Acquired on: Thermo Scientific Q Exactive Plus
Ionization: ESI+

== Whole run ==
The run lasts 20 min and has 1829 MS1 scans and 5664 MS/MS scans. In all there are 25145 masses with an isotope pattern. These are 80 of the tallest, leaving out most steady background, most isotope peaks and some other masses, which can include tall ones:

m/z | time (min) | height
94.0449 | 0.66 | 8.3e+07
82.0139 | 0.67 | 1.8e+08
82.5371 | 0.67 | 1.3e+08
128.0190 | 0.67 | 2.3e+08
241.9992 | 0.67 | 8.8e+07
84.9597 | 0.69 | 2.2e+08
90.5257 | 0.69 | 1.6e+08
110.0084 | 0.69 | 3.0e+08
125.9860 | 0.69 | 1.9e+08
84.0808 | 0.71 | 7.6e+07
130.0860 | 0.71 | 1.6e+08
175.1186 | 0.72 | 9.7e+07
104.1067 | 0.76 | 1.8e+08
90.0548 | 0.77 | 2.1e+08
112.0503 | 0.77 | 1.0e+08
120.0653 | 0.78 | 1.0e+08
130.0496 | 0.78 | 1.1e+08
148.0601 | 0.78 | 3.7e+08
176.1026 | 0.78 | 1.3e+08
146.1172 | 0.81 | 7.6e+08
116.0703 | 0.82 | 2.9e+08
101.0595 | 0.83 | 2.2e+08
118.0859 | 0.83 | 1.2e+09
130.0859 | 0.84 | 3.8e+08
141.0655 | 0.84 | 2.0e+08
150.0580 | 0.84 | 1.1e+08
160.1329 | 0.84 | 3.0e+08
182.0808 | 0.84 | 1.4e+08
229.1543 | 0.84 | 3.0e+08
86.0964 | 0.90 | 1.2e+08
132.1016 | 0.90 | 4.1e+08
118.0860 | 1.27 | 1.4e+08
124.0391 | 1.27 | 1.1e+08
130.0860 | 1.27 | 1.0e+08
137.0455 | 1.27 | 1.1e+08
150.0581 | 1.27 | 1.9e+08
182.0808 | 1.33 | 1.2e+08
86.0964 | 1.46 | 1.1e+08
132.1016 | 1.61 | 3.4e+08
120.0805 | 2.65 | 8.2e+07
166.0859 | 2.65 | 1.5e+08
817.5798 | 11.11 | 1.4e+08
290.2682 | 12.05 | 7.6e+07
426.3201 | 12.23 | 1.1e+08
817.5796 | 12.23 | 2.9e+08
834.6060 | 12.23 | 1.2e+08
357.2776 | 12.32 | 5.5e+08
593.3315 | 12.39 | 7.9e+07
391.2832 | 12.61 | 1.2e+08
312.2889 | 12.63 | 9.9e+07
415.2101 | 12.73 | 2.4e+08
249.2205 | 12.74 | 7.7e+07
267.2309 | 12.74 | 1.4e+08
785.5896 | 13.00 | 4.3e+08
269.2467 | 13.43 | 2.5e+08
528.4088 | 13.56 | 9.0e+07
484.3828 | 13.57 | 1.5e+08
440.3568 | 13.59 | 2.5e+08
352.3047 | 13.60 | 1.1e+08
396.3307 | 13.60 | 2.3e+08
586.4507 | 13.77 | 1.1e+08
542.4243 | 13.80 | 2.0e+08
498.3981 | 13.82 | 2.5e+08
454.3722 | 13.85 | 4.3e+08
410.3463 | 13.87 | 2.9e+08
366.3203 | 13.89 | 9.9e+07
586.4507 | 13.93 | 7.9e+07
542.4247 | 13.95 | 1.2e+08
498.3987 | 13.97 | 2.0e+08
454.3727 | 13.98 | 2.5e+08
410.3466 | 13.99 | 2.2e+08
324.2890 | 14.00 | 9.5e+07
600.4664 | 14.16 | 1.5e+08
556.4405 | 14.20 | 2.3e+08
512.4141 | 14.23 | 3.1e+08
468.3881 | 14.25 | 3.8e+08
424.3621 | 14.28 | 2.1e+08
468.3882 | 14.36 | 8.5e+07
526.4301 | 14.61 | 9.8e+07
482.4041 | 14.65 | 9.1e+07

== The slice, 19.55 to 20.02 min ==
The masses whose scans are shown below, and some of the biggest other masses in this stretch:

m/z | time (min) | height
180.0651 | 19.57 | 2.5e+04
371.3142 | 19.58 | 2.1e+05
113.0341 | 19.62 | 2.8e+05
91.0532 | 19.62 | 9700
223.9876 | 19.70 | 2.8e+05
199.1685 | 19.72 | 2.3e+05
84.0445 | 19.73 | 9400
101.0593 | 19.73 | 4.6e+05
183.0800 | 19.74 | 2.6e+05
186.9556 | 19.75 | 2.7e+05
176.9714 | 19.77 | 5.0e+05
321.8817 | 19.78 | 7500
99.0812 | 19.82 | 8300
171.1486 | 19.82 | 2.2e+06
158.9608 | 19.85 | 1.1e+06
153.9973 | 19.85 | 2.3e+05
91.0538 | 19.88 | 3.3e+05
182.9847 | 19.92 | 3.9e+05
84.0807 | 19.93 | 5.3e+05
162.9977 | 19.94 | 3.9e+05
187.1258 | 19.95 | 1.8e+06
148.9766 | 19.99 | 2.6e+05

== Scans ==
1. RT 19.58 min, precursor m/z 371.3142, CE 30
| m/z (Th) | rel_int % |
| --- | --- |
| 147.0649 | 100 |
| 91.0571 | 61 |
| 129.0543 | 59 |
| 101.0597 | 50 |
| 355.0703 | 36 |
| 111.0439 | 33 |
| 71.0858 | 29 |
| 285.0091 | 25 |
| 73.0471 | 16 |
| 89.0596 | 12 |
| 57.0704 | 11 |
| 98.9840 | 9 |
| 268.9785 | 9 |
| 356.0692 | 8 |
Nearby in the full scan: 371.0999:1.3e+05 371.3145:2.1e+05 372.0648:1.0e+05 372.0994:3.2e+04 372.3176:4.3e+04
[M+H]+ of C22H42O4; best candidate, uncertain: Di(2-ethylhexyl) adipate, CCCCC(CC)COC(=O)CCCCC(=O)OCC(CC)CCCC. Likely class: Fatty Acyls.
Peak assignments:
147.0649 = C6H11O4+
129.0543 = C6H9O3+
111.0439 = C6H7O2+
101.0597 = C5H9O2+
71.0858 = C5H11+
57.0704 = C4H9+
Chance of each structure for C22H42O4 [M+H]+:
Di(2-ethylhexyl) adipate, CCCCC(CC)COC(=O)CCCCC(=O)OCC(CC)CCCC (62%)
Dioctyl adipate, CCCCCCCCOC(=O)CCCCC(=O)OCCCCCCCC (7%)
other (31%)

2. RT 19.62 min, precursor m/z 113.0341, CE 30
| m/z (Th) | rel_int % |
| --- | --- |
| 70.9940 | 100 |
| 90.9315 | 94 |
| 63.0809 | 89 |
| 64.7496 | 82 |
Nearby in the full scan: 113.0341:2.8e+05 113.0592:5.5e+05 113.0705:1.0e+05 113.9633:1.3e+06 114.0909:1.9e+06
Best ion formula, uncertain: C4H5N2O2+. Some main peaks are unassigned, so the spectrum may be mixed. The spectrum may be mixed.

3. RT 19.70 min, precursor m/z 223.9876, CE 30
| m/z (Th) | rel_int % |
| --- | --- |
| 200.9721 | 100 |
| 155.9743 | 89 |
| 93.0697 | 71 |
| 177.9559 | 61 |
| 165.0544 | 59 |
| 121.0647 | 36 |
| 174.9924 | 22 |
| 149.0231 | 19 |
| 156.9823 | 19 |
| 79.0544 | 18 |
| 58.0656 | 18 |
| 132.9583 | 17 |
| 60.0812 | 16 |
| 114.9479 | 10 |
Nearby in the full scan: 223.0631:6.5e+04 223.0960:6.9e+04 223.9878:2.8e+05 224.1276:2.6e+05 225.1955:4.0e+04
Reads as inorganic or metal-containing ion. The spectrum may be mixed.

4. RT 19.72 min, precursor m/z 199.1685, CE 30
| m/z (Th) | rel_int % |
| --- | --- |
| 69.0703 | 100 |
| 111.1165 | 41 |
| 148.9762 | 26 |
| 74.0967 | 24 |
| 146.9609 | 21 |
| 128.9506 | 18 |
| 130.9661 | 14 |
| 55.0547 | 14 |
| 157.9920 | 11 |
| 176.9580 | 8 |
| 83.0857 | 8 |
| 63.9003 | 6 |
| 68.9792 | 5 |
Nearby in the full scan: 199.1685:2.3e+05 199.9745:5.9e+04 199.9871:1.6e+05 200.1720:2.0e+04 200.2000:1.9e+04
Best ion formula, uncertain: C12H23O2+. This spectrum alone may not be enough to confirm it.
Peak assignments:
111.1165 = C8H15+ (C4H8O2 lost)
83.0857 = C6H11+ (C6H12O2 lost)
69.0703 = C5H9+ (C7H14O2 lost)
55.0547 = C4H7+ (C8H16O2 lost)

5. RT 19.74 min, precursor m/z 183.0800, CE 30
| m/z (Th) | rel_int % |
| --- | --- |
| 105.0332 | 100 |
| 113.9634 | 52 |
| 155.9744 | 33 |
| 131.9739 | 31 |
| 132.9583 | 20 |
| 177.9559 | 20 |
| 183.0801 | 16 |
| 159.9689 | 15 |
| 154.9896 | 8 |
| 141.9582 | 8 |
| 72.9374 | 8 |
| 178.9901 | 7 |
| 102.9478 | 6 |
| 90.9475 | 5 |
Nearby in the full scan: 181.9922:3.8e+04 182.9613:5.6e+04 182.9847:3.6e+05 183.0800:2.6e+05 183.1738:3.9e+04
[M+H]+ of C13H10O; a weak lead is Benzophenone, O=C(c1ccccc1)c1ccccc1 or something close to it. Some main peaks are unassigned, so the spectrum may be mixed. The spectrum may be mixed.

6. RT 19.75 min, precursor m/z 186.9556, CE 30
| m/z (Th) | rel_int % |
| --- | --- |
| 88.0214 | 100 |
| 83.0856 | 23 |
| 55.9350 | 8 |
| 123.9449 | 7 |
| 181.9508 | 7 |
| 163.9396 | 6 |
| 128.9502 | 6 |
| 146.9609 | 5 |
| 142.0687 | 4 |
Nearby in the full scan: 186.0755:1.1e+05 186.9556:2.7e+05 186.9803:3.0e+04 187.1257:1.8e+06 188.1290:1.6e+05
Reads as inorganic or metal-containing ion. The spectrum may be mixed.

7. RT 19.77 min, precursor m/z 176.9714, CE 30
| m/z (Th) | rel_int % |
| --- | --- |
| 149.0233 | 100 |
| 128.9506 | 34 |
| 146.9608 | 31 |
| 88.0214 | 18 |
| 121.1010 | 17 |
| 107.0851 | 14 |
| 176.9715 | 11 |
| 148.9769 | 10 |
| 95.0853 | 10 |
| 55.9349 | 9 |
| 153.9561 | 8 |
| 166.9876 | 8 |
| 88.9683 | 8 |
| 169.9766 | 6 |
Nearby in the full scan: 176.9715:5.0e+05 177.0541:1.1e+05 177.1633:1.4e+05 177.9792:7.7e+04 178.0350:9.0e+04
Reads as inorganic or metal-containing ion.

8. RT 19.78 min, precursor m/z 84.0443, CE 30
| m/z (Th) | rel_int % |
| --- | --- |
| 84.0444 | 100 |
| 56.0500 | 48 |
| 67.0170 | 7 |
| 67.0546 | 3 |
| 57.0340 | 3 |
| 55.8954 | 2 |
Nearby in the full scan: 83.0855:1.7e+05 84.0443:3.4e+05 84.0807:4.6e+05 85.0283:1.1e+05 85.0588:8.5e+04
C4H6NO+; most likely C4H5NO as [M+H]+. No structure assigned. The spectrum may be mixed.
Peak assignments:
84.0444 = C4H6NO+ (precursor)
67.0170 = C4H3O+ (NH3 lost)
57.0340 = C3H5O+ (HCN lost)
56.0500 = C3H6N+ (CO lost)
Chance of each structure for C4H5NO [M+H]+:
allyl isocyanate, C=CCN=C=O (8%)
4-methylideneazetidin-2-one, C=C1CC(=O)N1 (5%)
other (87%)

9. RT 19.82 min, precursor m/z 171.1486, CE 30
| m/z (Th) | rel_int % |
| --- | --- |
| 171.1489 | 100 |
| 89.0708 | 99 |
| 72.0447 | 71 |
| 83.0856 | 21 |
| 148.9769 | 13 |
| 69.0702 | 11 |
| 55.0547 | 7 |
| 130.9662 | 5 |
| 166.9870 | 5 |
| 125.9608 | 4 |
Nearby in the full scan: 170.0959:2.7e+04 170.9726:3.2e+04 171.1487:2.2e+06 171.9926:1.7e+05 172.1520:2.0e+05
C9H19N2O+; most likely C9H18N2O as [M+H]+. No structure assigned.
Peak assignments:
171.1489 = C9H19N2O+ (precursor)
89.0708 = C3H9N2O+ (C6H10 lost)
83.0856 = C6H11+ (C3H8N2O lost)
72.0447 = C3H6NO+ (C6H13N lost)
69.0702 = C5H9+ (C4H10N2O lost)
55.0547 = C4H7+ (C5H12N2O lost)
Chance of each structure for C9H18N2O [M+H]+:
3-Cyclohexyl-1,1-dimethylurea, CN(C)C(=O)NC1CCCCC1 (28%)
other (72%)

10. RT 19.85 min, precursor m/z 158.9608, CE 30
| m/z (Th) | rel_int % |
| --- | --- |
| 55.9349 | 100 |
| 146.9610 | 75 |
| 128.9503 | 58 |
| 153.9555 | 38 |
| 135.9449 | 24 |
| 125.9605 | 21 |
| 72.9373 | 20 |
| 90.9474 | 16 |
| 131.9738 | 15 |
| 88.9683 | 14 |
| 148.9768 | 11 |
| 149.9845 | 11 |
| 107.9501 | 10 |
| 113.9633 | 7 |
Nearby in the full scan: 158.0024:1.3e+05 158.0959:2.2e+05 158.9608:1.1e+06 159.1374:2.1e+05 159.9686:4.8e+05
Reads as inorganic or metal-containing ion.

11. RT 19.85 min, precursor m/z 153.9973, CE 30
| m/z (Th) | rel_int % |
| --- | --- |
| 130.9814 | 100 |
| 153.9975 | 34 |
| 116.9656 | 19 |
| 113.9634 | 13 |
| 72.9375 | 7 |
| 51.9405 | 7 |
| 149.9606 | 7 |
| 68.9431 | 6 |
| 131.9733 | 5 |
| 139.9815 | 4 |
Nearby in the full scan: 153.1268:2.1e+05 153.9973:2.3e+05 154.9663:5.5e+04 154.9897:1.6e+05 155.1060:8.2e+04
Reads as inorganic or metal-containing ion.

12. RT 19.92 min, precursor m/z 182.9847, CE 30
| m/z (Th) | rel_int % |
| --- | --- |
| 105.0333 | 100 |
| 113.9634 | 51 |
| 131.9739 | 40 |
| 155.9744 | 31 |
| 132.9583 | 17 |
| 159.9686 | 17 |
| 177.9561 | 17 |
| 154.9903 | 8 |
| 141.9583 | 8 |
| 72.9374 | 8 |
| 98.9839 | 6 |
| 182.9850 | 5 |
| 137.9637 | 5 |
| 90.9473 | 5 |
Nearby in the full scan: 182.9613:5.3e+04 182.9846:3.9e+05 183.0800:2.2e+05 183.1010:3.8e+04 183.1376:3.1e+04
Reads as inorganic or metal-containing ion.

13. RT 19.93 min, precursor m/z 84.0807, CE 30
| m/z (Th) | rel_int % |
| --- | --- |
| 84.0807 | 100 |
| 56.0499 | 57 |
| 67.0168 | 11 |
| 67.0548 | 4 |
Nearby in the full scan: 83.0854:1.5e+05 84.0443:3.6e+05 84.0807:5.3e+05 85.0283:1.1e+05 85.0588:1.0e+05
C5H10N+; most likely C5H9N as [M+H]+. No structure assigned.
Peak assignments:
84.0807 = C5H10N+ (precursor)
67.0548 = C5H7+ (NH3 lost)
56.0499 = C3H6N+ (C2H4 lost)
Chance of each structure:
Pentanenitrile, CCCCC#N as [M+H]+ (8%)
Prolinol, OCC1CCCN1 as [M+H-H2O]+ (3%)
other (89%)

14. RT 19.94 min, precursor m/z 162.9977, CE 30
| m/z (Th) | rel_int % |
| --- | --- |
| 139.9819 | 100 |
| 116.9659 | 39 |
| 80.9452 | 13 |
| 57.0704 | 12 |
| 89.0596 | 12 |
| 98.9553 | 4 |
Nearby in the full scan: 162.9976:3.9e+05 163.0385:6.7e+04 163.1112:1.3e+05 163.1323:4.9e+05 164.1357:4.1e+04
Reads as inorganic or metal-containing ion. The spectrum may be mixed.

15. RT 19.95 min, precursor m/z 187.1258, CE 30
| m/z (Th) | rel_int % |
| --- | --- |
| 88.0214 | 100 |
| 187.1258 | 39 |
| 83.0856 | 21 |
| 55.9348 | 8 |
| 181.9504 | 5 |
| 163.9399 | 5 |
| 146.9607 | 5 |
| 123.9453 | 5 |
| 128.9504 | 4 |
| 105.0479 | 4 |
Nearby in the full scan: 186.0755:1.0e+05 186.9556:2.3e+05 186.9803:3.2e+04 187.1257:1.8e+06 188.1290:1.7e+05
[M+H]+ of C9H18N2S; a weak lead is 3-cyclohexyl-1,1-dimethylthiourea, CN(C)C(=S)NC1CCCCC1 or something close to it.
Peak assignments:
187.1258 = C9H19N2S+ (precursor)
105.0479 = C3H9N2S+ (C6H10 lost)
88.0214 = C3H6NS+ (C6H13N lost)
83.0856 = C6H11+ (C3H8N2S lost)
Chance of each structure for C9H18N2S [M+H]+:
3-cyclohexyl-1,1-dimethylthiourea, CN(C)C(=S)NC1CCCCC1 (35%)
other (65%)

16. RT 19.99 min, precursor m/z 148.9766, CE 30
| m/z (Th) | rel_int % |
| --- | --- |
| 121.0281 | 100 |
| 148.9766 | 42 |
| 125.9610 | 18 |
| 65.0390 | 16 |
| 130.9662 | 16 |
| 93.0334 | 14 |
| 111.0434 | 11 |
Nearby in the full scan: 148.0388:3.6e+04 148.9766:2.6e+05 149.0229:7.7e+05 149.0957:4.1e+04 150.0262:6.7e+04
Reads as inorganic or metal-containing ion. A better scan would help confirm this. The spectrum may be mixed.

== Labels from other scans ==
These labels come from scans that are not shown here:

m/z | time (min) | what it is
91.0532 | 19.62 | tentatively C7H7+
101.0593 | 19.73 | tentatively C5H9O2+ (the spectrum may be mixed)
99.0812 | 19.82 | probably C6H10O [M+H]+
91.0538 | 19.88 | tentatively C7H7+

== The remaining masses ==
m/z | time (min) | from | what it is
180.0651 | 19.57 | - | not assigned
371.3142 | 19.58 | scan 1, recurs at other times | tentatively Di(2-ethylhexyl) adipate, C22H42O4 [M+H]+, usually a lab contaminant (perhaps background, or a peak's tail)
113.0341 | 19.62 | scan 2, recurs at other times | tentatively C4H5N2O2+ (the spectrum may be mixed) (perhaps background, or a peak's tail)
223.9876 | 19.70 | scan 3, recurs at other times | probably an inorganic or metal-containing ion (perhaps background, or a peak's tail)
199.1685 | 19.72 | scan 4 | tentatively C12H23O2+
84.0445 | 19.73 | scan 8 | probably C4H5NO [M+H]+ (the spectrum may be mixed)
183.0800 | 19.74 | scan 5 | tentatively Benzophenone or an isomer, C13H10O [M+H]+ (the spectrum may be mixed), usually a lab contaminant
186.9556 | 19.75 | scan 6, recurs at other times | probably an inorganic or metal-containing ion (perhaps background, or a peak's tail)
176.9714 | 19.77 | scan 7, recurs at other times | probably an inorganic or metal-containing ion (perhaps background, or a peak's tail)
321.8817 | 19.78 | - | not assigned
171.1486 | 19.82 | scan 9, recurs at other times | probably C9H18N2O [M+H]+ (perhaps background, or a peak's tail)
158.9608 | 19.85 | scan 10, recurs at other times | probably an inorganic or metal-containing ion (perhaps background, or a peak's tail)
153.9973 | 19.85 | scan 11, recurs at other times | probably an inorganic or metal-containing ion (perhaps background, or a peak's tail)
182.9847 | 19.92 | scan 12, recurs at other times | probably an inorganic or metal-containing ion (perhaps background, or a peak's tail)
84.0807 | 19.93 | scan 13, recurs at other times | probably C5H9N [M+H]+ (perhaps background, or a peak's tail)
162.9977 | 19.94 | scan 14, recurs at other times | probably an inorganic or metal-containing ion (perhaps background, or a peak's tail)
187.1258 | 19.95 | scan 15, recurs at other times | tentatively 3-cyclohexyl-1,1-dimethylthiourea or an isomer, C9H18N2S [M+H]+ (perhaps background, or a peak's tail)
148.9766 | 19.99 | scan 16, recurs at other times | probably an inorganic or metal-containing ion (perhaps background, or a peak's tail)